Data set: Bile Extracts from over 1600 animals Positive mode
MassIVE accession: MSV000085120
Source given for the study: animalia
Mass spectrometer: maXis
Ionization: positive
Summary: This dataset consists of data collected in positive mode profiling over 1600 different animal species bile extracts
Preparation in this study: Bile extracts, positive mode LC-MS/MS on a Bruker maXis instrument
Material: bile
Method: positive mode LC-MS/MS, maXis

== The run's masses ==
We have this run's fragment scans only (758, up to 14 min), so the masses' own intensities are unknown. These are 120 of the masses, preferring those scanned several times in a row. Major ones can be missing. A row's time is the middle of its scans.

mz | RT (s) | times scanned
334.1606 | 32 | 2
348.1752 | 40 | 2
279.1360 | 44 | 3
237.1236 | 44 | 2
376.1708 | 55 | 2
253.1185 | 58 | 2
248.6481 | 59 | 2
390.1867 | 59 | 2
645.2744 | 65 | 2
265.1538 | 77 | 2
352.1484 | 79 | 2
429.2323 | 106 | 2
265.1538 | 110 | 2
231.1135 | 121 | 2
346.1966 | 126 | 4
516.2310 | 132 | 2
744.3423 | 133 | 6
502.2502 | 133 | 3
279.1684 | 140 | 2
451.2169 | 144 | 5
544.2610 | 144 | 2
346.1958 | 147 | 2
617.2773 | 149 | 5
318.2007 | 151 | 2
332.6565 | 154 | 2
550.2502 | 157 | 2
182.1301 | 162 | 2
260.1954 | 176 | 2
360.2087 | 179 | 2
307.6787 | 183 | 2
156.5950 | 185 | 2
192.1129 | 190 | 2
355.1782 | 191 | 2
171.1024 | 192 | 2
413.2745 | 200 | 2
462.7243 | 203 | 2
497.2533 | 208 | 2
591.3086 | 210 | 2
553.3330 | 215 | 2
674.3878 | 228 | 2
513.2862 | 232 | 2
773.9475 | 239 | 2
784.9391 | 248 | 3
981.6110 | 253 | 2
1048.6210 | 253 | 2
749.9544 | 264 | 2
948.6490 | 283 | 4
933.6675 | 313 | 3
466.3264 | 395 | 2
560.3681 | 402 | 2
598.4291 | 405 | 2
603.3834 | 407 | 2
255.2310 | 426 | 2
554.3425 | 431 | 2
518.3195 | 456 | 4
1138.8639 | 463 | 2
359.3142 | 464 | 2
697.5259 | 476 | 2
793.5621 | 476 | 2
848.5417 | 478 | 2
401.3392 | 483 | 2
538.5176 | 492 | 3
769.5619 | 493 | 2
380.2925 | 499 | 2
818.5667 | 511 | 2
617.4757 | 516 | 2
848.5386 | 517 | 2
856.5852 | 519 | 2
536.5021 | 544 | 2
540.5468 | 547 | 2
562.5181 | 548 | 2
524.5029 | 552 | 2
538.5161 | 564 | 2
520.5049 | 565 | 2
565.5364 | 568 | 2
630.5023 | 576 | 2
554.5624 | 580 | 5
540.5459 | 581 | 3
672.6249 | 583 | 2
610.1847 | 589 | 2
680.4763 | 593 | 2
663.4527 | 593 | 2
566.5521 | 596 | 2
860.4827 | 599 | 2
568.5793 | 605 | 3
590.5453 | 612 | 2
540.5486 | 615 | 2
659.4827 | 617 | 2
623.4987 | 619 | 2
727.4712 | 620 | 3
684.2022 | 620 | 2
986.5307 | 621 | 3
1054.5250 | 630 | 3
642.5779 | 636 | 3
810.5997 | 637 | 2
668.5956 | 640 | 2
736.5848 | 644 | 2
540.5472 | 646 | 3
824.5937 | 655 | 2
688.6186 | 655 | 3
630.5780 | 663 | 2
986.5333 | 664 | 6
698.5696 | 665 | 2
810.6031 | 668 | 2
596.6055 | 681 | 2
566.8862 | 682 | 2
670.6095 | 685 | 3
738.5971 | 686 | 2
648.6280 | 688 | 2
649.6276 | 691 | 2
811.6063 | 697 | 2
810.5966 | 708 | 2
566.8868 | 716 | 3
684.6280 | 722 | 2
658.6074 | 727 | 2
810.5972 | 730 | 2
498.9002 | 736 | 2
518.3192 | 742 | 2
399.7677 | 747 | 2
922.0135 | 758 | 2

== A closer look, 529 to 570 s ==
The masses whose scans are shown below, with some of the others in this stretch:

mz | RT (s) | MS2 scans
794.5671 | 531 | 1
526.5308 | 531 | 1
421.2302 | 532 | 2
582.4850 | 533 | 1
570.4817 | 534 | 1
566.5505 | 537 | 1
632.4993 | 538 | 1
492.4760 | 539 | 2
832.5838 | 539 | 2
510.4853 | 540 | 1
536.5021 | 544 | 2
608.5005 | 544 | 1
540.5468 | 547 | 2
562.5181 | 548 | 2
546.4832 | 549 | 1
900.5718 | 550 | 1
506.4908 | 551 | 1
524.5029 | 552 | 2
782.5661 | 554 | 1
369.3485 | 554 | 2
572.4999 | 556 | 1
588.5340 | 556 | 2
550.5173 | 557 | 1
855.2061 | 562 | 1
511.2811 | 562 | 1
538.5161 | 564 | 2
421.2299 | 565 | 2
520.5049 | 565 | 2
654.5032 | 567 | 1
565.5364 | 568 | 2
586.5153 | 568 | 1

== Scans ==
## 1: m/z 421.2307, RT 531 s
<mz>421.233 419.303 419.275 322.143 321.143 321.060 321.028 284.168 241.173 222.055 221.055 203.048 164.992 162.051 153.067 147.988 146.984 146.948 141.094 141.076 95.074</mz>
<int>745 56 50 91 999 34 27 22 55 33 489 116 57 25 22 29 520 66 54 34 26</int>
C18H39NaO7P+; most likely C18H39O7P as [M+Na]+. No structure assigned. Estimated probability 0.97.
Candidates for C18H39O7P [M+Na]+, with the chance of each:
  Tri(butoxyethyl)phosphate, CCCCOCCOP(=O)(OCCOCCCC)OCCOCCCC (0.17)
  none of these (0.83)
Peak formulas, by exact mass:
  146.984 = C4H4O4P+
  164.992 = C2H7NaO5P+
  321.143 = C12H27NaO6P+
  421.233 = C18H39NaO7P+ precursor

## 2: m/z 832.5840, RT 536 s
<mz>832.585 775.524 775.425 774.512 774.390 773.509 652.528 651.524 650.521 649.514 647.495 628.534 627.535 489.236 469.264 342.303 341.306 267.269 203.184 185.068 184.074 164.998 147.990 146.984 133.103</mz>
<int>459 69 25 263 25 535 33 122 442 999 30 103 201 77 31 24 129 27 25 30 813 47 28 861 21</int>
Tentative composition C46H84NNaO8P+. Estimated probability 0.61.
Peak formulas, by exact mass:
  146.984 = C4H4O4P+
  341.306 = C21H41O3+
  489.236 = C25H39NaO6P+
  773.509 = C43H75NaO8P+
  775.524 = C43H77NaO8P+
  832.585 = C46H84NNaO8P+ precursor

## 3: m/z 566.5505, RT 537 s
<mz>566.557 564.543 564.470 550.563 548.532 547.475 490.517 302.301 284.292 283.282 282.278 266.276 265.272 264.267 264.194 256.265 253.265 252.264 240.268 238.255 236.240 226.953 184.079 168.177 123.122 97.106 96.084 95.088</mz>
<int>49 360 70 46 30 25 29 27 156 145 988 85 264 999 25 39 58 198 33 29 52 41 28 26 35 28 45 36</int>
ceramide; Cer 18:1;O2/18:0; C36H71NO3; [M+H]+. Double-bond positions are not determined.
Peak formulas, by exact mass:
  236.240 = C16H30N+
  264.267 = C18H34N+
  282.278 = C18H36NO+
  566.557 = C36H72NO3+ precursor

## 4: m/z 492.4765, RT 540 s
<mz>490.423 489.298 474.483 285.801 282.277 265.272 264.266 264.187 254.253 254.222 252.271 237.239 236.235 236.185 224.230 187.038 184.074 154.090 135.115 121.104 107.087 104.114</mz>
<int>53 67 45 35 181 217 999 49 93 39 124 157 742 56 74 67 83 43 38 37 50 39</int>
Lipid: Cer 32:1;O2 (C32H63NO3, [M+H-H2O]+). Sum composition; the individual chains are not resolved.
Peak formulas, by exact mass:
  107.087 = C8H11+
  252.271 = C17H34N+
  264.266 = C18H34N+
  282.277 = C18H36NO+

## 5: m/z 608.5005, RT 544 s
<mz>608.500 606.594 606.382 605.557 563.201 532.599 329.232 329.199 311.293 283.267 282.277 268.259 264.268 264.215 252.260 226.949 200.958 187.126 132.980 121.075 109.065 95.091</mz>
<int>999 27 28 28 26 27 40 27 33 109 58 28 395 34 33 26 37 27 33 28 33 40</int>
Lipid Cer 38:5;O2 (C38H67NO3, [M+Na]+); chains and positions are not fixed. Another ion of the same compound would help confirm this. Estimated probability 0.91.
Peak formulas, by exact mass:
  109.065 = C7H9O+
  282.277 = C18H36NO+
  311.293 = C20H39O2+
  608.500 = C38H67NNaO3+ precursor

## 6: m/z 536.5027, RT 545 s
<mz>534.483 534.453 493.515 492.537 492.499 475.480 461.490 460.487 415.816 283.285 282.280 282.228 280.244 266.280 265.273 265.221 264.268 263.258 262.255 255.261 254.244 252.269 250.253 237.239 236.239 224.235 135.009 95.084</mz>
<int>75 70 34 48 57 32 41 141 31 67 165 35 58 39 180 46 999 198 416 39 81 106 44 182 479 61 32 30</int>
Cer 34:2;O2, C34H65NO3, [M+H]+; ceramide by its class-specific fragments.
Peak formulas, by exact mass:
  224.235 = C15H30N+
  236.239 = C16H30N+
  250.253 = C17H32N+
  252.269 = C17H34N+
  262.255 = C18H32N+
  264.268 = C18H34N+
  282.280 = C18H36NO+
  460.487 = C32H62N+

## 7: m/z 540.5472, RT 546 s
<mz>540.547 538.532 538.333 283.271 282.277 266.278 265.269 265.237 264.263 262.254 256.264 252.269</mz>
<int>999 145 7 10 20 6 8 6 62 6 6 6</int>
Reads as inorganic or metal-containing ion. A better scan would help confirm this. Estimated probability 0.58.

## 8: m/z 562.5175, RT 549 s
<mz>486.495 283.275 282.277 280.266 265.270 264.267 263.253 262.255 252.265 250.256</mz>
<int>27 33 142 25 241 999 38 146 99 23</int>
The fragments point to ceramide: Cer 18:1;O2/18:2, C36H67NO3, [M+H]+. Double-bond positions are not determined.
Peak formulas, by exact mass:
  262.255 = C18H32N+
  264.267 = C18H34N+
  282.277 = C18H36NO+

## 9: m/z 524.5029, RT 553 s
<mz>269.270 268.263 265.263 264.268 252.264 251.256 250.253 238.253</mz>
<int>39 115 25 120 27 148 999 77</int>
C33H66NO3+; most likely C33H65NO3 as [M+H]+. No structure assigned. Estimated probability 1.00.
Peak formulas, by exact mass:
  238.253 = C16H32N+
  250.253 = C17H32N+
  264.268 = C18H34N+
  268.263 = C17H34NO+

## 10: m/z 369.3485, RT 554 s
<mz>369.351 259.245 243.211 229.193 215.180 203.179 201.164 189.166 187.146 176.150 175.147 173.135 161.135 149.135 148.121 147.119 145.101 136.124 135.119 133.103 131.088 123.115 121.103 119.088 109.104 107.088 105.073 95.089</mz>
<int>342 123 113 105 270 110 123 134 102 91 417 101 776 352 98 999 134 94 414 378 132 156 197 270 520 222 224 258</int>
Ion formula C27H45+; adduct and structure open. A better scan would help confirm this. Much of the strong signal is not assigned to this ion.

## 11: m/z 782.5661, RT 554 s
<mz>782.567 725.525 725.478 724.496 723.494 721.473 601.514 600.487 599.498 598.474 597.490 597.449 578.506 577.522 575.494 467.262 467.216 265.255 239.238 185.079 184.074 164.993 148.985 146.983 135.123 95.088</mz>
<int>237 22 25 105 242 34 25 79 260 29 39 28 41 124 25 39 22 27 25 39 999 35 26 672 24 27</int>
Ion formula C42H82NNaO8P+; adduct and structure open. Estimated probability 0.97.
Peak formulas, by exact mass:
  723.494 = C39H73NaO8P+
  782.567 = C42H82NNaO8P+ precursor

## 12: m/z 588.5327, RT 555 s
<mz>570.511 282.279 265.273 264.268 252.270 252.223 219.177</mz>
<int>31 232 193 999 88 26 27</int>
C38H70NO3+; most likely C38H69NO3 as [M+H]+. No structure assigned. Estimated probability 0.96. Likely class: Sphingolipids.
Peak formulas, by exact mass:
  252.270 = C17H34N+
  264.268 = C18H34N+
  282.279 = C18H36NO+

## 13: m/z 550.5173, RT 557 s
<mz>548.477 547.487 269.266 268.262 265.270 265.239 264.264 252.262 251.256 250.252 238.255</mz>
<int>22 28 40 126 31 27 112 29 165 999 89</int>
C35H68NO3+; most likely C35H67NO3 as [M+H]+. No structure assigned. Estimated probability 0.92.
Peak formulas, by exact mass:
  238.255 = C16H32N+
  250.252 = C17H32N+
  268.262 = C17H34NO+

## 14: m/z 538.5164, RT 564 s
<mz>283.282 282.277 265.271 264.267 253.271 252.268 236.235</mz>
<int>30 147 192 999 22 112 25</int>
[M+H]+ of Cer 18:1;O2/16:0, C34H67NO3 (rule-based lipid annotation). Double-bond positions are not determined.
Peak formulas, by exact mass:
  252.268 = C17H34N+
  264.267 = C18H34N+
  282.277 = C18H36NO+

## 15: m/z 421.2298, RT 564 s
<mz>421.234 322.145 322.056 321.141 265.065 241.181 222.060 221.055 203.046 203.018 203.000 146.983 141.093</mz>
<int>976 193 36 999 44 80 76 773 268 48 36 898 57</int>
C18H39NaO7P+; most likely C18H39O7P as [M+Na]+. No structure assigned. Estimated probability 0.99. Likely class: Organic phosphoric acids and derivatives.
Candidates for C18H39O7P [M+Na]+, with the chance of each:
  Tri(butoxyethyl)phosphate, CCCCOCCOP(=O)(OCCOCCCC)OCCOCCCC (0.17)
  none of these (0.83)
Peak formulas, by exact mass:
  241.181 = C14H25O3+
  321.141 = C12H27NaO6P+
  421.234 = C18H39NaO7P+ precursor

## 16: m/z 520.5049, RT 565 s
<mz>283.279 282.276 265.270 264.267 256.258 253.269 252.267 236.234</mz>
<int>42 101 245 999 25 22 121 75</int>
The fragments point to ceramide: Cer 18:1;O2/16:0, C34H67NO3, [M+H-H2O]+.
Peak formulas, by exact mass:
  252.267 = C17H34N+
  264.267 = C18H34N+

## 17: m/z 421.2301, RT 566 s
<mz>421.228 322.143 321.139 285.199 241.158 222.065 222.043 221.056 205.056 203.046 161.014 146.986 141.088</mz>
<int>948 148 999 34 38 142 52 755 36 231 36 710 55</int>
Tri(butoxyethyl)phosphate, C18H39O7P, [M+Na]+, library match (level 2). SMILES C(C)CCOCCOP(=O)(OCCOCCCC)OCCOCCCC.
Peak formulas, by exact mass:
  141.088 = C6H14NaO2+
  146.986 = C4H4O4P+

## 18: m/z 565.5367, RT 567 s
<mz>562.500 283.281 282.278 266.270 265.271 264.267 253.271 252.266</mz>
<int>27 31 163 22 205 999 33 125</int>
Tentatively the lipid Cer 36:2;O2 (C36H69NO3, [M+H]+). The selected precursor is its M+1 isotope peak. Estimated probability 0.51.

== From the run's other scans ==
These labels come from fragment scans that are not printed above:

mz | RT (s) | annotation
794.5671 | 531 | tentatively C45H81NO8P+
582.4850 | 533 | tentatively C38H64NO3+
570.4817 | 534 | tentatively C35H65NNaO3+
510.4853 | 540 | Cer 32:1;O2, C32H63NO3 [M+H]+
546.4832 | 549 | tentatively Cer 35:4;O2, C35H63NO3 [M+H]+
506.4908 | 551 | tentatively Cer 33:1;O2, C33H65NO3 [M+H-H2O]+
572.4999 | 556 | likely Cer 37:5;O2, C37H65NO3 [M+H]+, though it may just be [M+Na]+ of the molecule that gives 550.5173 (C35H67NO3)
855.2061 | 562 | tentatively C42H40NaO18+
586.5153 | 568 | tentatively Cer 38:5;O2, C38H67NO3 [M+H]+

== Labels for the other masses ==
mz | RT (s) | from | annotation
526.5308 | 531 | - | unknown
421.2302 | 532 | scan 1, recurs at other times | probably C18H39O7P [M+Na]+ (perhaps background, or a peak's tail)
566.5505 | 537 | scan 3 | Cer 18:1;O2/18:0, C36H71NO3 [M+H]+
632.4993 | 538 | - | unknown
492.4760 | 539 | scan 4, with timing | probably [M+H-H2O]+ of the molecule that gives 510.4853 (Cer 32:1;O2)
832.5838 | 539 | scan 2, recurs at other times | tentatively C46H84NNaO8P+ (perhaps background, or a peak's tail)
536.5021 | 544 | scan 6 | Cer 34:2;O2, C34H65NO3 [M+H]+
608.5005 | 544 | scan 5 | likely Cer 38:5;O2, C38H67NO3 [M+Na]+
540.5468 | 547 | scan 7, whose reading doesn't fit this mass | unknown
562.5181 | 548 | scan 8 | Cer 18:1;O2/18:2, C36H67NO3 [M+H]+
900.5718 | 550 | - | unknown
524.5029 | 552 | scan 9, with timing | probably [M+H]+ of the molecule that gives 506.4908 (tentatively Cer 33:1;O2)
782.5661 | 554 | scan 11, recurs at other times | C42H82NNaO8P+ (perhaps background, or a peak's tail)
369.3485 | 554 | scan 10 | probably C27H45+ (the spectrum may be mixed)
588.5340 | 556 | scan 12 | probably C38H69NO3 [M+H]+
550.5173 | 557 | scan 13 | probably C35H67NO3 [M+H]+
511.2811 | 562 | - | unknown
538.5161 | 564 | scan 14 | Cer 18:1;O2/16:0, C34H67NO3 [M+H]+
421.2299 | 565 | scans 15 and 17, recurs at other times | putatively Tri(butoxyethyl)phosphate, C18H39O7P [M+Na]+, usually a lab contaminant (perhaps background, or a peak's tail)
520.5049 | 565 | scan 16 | Cer 18:1;O2/16:0, C34H67NO3 [M+H-H2O]+
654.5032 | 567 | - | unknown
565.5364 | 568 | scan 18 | perhaps an isotope peak of C36H70NO3+

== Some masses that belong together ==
- At 540 s, 2 masses probably come from one molecule, Cer 32:1;O2 (C32H63NO3): 510.4853 [M+H]+ and 492.4760 [M+H-H2O]+.
- At 551 s, 2 masses probably come from one molecule, tentatively Cer 33:1;O2 (C33H65NO3): 506.4908 [M+H-H2O]+ and 524.5029 [M+H]+.